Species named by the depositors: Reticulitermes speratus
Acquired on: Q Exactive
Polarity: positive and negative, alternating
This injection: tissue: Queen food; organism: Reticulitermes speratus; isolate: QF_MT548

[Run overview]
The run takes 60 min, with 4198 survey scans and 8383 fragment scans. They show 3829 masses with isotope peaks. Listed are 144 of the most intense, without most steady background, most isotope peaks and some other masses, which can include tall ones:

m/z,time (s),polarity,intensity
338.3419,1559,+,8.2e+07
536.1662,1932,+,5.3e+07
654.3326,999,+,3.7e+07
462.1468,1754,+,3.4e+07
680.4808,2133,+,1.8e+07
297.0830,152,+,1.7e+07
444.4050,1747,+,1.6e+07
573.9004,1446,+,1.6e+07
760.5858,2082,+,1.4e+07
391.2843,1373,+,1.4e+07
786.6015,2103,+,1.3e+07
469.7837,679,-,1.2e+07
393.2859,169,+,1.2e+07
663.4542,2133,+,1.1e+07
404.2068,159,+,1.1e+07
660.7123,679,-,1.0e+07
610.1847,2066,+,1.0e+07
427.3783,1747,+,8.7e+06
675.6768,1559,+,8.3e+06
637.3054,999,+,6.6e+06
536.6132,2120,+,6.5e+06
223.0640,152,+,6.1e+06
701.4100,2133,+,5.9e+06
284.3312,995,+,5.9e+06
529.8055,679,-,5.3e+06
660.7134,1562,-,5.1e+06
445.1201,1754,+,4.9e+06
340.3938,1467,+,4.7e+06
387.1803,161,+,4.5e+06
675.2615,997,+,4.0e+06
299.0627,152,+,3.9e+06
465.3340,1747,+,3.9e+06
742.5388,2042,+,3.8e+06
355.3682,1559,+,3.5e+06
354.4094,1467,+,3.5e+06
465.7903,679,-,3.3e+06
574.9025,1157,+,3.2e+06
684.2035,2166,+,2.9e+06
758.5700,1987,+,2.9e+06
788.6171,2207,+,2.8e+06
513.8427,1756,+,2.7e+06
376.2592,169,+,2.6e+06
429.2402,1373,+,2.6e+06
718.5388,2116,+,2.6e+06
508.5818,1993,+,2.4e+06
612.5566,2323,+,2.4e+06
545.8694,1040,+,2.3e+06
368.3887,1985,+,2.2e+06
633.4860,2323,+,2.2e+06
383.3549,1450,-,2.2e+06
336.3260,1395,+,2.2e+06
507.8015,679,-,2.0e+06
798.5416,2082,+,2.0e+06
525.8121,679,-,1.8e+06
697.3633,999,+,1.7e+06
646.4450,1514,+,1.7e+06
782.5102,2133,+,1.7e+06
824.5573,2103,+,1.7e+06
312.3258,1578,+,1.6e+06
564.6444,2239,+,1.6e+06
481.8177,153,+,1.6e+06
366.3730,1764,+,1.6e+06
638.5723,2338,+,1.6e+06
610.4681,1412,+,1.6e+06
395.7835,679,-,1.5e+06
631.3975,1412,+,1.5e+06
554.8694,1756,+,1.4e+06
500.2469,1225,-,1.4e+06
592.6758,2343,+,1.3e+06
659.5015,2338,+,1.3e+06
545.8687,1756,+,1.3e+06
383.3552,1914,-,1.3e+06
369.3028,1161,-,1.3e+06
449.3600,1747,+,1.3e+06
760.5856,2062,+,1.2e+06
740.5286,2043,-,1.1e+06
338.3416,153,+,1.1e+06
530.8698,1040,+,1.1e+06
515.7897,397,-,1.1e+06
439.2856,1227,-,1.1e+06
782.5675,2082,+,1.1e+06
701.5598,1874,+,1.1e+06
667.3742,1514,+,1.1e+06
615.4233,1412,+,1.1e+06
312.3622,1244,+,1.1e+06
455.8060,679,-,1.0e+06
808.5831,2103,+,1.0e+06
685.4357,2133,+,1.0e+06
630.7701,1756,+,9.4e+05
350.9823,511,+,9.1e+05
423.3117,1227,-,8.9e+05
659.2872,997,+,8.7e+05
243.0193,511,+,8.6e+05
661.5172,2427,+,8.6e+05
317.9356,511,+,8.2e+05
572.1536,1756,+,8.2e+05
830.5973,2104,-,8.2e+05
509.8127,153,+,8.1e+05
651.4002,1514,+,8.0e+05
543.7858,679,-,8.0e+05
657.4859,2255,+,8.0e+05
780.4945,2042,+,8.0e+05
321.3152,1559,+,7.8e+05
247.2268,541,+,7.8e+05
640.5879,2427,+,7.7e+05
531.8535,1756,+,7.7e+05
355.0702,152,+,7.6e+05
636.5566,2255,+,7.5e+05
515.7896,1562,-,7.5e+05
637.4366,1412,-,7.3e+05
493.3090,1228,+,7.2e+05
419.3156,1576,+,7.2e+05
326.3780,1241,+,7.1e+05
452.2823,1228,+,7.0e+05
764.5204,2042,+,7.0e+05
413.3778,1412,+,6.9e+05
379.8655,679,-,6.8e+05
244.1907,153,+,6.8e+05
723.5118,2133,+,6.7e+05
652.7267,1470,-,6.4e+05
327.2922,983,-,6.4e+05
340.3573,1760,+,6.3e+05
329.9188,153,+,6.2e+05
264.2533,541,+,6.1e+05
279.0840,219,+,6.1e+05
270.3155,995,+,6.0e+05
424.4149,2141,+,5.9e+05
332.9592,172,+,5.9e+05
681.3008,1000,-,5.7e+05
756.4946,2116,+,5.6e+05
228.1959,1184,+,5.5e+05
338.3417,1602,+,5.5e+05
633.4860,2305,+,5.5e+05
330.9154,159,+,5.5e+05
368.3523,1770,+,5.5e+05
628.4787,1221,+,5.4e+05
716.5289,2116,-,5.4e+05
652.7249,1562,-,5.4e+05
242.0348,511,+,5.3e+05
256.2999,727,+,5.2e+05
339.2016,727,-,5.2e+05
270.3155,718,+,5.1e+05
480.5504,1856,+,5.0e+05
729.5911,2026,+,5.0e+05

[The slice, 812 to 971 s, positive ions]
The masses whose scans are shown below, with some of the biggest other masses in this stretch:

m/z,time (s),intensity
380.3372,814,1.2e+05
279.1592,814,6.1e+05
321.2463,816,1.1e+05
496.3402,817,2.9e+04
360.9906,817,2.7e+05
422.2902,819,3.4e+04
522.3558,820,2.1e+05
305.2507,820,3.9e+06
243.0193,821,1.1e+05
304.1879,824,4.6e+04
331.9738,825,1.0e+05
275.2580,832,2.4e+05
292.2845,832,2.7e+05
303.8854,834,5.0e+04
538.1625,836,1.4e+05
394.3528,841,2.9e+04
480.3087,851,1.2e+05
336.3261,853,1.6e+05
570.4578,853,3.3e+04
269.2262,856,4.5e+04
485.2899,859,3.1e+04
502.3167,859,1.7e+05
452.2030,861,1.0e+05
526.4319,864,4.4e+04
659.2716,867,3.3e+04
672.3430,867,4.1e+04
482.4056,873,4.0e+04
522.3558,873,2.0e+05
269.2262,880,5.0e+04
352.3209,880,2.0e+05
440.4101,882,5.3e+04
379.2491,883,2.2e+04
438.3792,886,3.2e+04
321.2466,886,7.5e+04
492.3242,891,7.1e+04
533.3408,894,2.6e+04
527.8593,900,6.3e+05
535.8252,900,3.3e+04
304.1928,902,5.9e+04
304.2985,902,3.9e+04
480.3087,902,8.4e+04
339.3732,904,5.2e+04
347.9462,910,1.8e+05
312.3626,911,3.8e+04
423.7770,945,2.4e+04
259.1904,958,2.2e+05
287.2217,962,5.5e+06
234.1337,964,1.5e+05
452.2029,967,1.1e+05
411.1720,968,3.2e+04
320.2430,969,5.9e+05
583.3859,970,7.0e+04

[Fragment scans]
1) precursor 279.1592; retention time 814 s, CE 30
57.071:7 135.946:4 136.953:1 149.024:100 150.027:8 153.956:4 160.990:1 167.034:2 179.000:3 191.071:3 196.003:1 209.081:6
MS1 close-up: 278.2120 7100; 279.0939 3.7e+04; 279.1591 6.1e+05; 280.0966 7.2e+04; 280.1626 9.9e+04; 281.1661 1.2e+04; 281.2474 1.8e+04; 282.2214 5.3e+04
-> [M+H]+ of C16H22O4; a weak lead is Dibutyl phthalate, CCCCOC(=O)c1ccccc1C(=O)OCCCC or something close to it. Likely class: Benzene and substituted derivatives.
Peak formulas, by exact mass:
- 57.071: C4H9+
- 149.024: C8H5O3+
- 209.081: C11H13O4+ (C5H10 lost)

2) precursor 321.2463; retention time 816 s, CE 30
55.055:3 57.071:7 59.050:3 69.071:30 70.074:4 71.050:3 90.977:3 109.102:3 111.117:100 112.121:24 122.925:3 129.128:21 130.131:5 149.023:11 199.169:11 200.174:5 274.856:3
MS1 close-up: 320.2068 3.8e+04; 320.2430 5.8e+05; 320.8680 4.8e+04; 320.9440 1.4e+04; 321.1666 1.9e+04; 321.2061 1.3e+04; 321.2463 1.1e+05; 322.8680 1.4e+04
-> C16H34NO5+; most likely C16H30O5 as [M+NH4]+. No structure assigned. The selected precursor is its M+1 isotope peak.

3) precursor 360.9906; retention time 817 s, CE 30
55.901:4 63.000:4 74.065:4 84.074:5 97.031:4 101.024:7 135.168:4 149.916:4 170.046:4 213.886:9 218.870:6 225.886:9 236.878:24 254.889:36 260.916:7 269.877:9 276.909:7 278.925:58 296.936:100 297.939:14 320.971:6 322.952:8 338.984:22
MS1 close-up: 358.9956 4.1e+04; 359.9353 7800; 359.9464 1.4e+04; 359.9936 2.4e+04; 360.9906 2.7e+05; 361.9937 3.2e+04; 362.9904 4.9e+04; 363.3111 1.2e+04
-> Likely inorganic or metal-containing ion.

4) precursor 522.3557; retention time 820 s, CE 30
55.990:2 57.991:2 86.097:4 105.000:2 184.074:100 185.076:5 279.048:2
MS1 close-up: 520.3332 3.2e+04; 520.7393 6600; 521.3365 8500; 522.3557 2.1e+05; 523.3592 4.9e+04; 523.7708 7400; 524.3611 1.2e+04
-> Ion formula C26H53NO7P+; adduct and structure open.
Peak formulas, by exact mass:
- 184.074: C5H15NO4P+

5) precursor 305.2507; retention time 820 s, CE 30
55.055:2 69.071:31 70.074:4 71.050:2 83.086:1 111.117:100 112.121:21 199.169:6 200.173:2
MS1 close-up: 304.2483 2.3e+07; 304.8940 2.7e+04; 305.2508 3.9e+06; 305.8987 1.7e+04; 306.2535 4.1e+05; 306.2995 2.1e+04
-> [M+NH4]+ of C16H30O4; best candidate, uncertain: 2,2,4-Trimethyl-1,3-pentadienol diisobutyrate, CC(C)C(=O)OCC(C)(C)C(OC(=O)C(C)C)C(C)C. The selected precursor is its M+1 isotope peak.

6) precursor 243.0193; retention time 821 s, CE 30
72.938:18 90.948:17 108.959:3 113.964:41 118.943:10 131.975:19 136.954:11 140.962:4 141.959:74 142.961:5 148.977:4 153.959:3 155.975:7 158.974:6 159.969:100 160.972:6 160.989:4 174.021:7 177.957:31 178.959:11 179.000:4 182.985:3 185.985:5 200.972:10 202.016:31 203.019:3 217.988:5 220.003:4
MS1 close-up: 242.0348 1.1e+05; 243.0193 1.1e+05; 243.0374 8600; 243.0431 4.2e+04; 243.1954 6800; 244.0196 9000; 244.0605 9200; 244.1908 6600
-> Likely inorganic or metal-containing ion.

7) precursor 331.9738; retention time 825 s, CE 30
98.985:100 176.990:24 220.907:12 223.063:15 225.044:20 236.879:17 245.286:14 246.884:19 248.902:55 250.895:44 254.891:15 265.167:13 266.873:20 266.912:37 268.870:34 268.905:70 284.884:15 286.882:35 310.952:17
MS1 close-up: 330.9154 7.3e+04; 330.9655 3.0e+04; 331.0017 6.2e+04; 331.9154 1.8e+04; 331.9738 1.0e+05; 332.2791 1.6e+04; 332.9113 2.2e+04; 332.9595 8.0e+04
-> Likely inorganic or metal-containing ion.

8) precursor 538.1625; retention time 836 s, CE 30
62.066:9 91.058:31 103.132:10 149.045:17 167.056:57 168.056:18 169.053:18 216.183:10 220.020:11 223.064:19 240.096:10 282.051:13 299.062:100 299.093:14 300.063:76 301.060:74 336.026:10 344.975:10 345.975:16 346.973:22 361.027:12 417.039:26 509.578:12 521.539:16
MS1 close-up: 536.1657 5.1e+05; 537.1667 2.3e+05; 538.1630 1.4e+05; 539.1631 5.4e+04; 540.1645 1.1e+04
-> No annotation.

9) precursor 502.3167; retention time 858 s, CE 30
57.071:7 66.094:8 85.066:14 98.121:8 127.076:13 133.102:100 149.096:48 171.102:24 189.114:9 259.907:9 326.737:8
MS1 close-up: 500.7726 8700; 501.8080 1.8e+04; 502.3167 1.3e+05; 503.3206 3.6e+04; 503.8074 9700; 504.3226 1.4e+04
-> Likely CCCc1ccc(C2OC(C(O)CO)C3OC(c4ccc(CCC)cc4)OC(CCC)C3O2)cc1 (C29H40O6, [M+NH4]+). Likely class: Benzene and substituted derivatives.
Possible structures for C29H40O6 [M+NH4]+ (probability):
- CCCc1ccc(C2OC(C(O)CO)C3OC(c4ccc(CCC)cc4)OC(CCC)C3O2)cc1 0.80
- none of these 0.20
Peak formulas, by exact mass:
- 57.071: C4H9+
- 85.066: C5H9O+
- 127.076: C7H11O2+
- 133.102: C10H13+
- 149.096: C10H13O+
- 171.102: C9H15O3+

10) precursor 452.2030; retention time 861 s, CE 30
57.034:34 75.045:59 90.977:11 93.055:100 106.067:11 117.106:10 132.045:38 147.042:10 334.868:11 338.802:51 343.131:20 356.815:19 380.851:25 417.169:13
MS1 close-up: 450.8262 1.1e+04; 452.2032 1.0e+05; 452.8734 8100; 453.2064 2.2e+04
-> C21H30N3O8+; most likely C21H26N2O8 as [M+NH4]+. No structure assigned. Likely class: Benzene and substituted derivatives. A better scan would help confirm this.
Possible structures for C21H26N2O8 [M+NH4]+ (probability):
- O=C(Nc1ccc(Cc2ccc(NC(=O)OCC(O)CO)cc2)cc1)OCC(O)CO (in silico) 0.17
- O=C(Nc1ccc(Cc2ccc(NC(=O)OC(CO)CO)cc2)cc1)OC(CO)CO 0.05
- none of these 0.78
Peak formulas, by exact mass:
- 57.034: C3H5O+
- 75.045: C3H7O2+
- 93.055: C3H9O3+
- 132.045: C8H6NO+
- 343.131: C18H19N2O5+

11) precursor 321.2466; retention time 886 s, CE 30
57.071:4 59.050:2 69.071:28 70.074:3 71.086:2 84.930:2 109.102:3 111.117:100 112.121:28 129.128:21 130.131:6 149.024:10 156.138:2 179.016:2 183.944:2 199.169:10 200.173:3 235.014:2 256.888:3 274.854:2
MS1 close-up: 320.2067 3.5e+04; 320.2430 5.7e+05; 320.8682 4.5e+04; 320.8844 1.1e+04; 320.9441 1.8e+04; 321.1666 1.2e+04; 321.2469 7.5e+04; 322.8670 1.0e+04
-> C16H34NO5+; most likely C16H30O5 as [M+NH4]+. No structure assigned. The selected precursor is its M+1 isotope peak. The spectrum may be mixed.

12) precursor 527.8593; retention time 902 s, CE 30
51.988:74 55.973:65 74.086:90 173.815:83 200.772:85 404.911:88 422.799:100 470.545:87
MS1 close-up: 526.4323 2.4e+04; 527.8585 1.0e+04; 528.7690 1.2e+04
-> Likely inorganic or metal-containing ion.

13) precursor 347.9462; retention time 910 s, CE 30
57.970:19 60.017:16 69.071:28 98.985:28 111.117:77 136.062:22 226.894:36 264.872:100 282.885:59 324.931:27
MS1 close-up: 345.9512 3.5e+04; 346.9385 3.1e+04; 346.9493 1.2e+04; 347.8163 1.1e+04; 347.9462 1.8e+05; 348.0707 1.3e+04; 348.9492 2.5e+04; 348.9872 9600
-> Likely inorganic or metal-containing ion.

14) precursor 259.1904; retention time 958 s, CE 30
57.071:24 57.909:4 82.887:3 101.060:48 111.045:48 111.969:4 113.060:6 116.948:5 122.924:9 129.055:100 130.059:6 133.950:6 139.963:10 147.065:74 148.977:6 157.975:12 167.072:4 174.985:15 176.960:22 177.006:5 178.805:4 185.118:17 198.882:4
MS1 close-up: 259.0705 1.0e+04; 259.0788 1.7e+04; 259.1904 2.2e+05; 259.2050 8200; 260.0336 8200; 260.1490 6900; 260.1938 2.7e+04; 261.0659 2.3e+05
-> C14H27O4+; most likely C14H26O4 as [M+H]+. No structure assigned. Likely class: Fatty Acyls.
Possible structures for C14H26O4 [M+H]+ (probability):
- Diisobutyl adipate, CC(C)COC(=O)CCCCC(=O)OCC(C)C 0.49
- dibutyladipate, CCCCOC(=O)CCCCC(=O)OCCCC 0.13
- none of these 0.38
Peak formulas, by exact mass:
- 57.071: C4H9+
- 101.060: C5H9O2+
- 111.045: C6H7O2+
- 113.060: C6H9O2+
- 129.055: C6H9O3+
- 147.065: C6H11O4+
- 185.118: C10H17O3+ (C4H10O lost)

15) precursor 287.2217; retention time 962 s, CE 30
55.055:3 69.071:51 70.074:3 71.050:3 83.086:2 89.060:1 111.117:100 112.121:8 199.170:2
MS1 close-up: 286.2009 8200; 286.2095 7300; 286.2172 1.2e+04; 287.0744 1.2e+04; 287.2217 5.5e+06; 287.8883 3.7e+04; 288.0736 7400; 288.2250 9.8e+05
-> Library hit: 2,2,4-Trimethyl-1,3-pentadienol diisobutyrate; C16H30O4; [M+H]+; CC(C)C(=O)OCC(C)(C)C(OC(=O)C(C)C)C(C)C. Class: Carboxylic acids and derivatives.
Peak formulas, by exact mass:
- 55.055: C4H7+
- 69.071: C5H9+
- 71.050: C4H7O+ (piece *C(=O)C(C)C)
- 111.117: C8H15+

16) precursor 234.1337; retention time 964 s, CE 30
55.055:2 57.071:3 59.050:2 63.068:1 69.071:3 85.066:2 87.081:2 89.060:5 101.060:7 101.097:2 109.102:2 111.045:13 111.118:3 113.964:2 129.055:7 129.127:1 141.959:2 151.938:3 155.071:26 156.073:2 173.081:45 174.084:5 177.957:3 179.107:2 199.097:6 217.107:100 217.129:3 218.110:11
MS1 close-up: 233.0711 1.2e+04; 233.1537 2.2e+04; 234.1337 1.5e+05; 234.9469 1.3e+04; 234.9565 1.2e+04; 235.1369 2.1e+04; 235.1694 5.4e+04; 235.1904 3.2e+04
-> Ion formula C10H20NO5+; adduct and structure open.
Peak formulas, by exact mass:
- 89.060: C4H9O2+
- 101.060: C5H9O2+
- 111.045: C6H7O2+
- 129.055: C6H9O3+
- 155.071: C8H11O3+
- 173.081: C8H13O4+ (C2H7NO lost)
- 199.097: C10H15O4+ (H2O + NH3 lost)
- 217.107: C10H17O5+ (NH3 lost)

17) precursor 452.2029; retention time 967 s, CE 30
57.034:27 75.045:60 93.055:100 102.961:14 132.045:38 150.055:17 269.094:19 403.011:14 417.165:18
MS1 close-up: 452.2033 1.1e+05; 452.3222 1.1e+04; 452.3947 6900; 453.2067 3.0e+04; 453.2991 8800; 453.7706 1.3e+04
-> C21H30N3O8+; most likely C21H26N2O8 as [M+NH4]+. No structure assigned. Likely class: Benzene and substituted derivatives.
Possible structures for C21H26N2O8 [M+NH4]+ (probability):
- O=C(Nc1ccc(Cc2ccc(NC(=O)OCC(O)CO)cc2)cc1)OCC(O)CO (in silico) 0.21
- O=C(Nc1ccc(Cc2ccc(NC(=O)OC(CO)CO)cc2)cc1)OC(CO)CO 0.06
- none of these 0.73
Peak formulas, by exact mass:
- 57.034: C3H5O+
- 75.045: C3H7O2+
- 93.055: C3H9O3+
- 132.045: C8H6NO+
- 150.055: C8H8NO2+

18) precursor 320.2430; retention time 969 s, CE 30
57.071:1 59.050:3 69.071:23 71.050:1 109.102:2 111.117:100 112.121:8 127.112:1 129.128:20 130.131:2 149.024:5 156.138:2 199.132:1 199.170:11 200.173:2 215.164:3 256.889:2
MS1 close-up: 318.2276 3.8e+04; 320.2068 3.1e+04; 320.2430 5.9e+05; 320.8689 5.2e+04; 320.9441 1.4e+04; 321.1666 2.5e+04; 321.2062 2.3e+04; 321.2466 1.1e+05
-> C16H34NO5+; most likely C16H30O5 as [M+NH4]+. No structure assigned.
Peak formulas, by exact mass:
- 69.071: C5H9+
- 111.117: C8H15+
- 129.128: C8H17O+
- 199.170: C12H23O2+

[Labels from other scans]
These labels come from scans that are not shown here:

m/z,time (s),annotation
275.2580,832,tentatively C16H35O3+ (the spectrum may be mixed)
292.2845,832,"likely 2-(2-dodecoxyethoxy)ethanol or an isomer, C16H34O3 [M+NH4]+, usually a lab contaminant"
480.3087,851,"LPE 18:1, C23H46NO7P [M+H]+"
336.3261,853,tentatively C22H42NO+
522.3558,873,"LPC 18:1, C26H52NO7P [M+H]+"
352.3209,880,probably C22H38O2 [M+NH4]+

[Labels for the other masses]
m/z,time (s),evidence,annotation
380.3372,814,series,"likely an ethoxylated polymer, in a series with steps of C2H4O"
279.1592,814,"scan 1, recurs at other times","tentatively Dibutyl phthalate or an isomer, C16H22O4 [M+H]+, usually a lab contaminant (perhaps background, or a peak's tail)"
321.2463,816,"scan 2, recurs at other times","perhaps an isotope peak of C16H34NO5+ (perhaps background, or a peak's tail)"
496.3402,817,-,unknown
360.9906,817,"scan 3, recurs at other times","probably an inorganic or metal-containing ion (perhaps background, or a peak's tail)"
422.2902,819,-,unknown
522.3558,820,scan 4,C26H53NO7P+
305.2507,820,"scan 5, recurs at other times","perhaps an isotope peak of C16H34NO4+ (perhaps background, or a peak's tail)"
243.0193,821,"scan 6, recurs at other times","probably an inorganic or metal-containing ion (perhaps background, or a peak's tail)"
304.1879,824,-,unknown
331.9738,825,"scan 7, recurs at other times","probably an inorganic or metal-containing ion (perhaps background, or a peak's tail)"
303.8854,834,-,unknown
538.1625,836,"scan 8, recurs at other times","unknown (perhaps background, or a peak's tail)"
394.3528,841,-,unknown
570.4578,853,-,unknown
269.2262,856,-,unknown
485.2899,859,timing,probably [M+H]+ of the molecule that gives 502.3167 (C29H40O6)
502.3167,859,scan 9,"likely CCCc1ccc(C2OC(C(O)CO)C3OC(c4ccc(CCC)cc4)OC(CCC)C3O2)cc1, C29H40O6 [M+NH4]+"
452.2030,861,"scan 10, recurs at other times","probably C21H26N2O8 [M+NH4]+ (perhaps background, or a peak's tail)"
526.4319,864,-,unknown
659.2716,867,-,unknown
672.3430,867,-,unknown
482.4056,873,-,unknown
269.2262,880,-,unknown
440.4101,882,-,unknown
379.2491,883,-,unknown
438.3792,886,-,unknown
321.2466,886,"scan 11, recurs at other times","perhaps an isotope peak of C16H34NO5+ (perhaps background, or a peak's tail)"
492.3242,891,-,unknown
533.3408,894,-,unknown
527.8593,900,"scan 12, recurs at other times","probably an inorganic or metal-containing ion (perhaps background, or a peak's tail)"
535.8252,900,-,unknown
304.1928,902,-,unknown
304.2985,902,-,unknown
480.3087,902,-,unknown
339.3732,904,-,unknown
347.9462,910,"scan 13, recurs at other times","probably an inorganic or metal-containing ion (perhaps background, or a peak's tail)"
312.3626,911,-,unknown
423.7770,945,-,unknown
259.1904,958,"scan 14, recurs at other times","probably C14H26O4 [M+H]+ (perhaps background, or a peak's tail)"
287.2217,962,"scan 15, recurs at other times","putatively 2,2,4-Trimethyl-1,3-pentadienol diisobutyrate, C16H30O4 [M+H]+, usually a lab contaminant (perhaps background, or a peak's tail)"
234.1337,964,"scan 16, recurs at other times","C10H20NO5+ (perhaps background, or a peak's tail)"
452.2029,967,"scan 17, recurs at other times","probably C21H26N2O8 [M+NH4]+ (perhaps background, or a peak's tail)"
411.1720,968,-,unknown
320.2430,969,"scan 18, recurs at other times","probably C16H30O5 [M+NH4]+ (perhaps background, or a peak's tail)"
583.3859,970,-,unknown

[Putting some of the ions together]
- At 859 s, 2 masses probably come from one molecule, likely CCCc1ccc(C2OC(C(O)CO)C3OC(c4ccc(CCC)cc4)OC(CCC)C3O2)cc1 (C29H40O6): 502.3167 [M+NH4]+ and 485.2899 [M+H]+.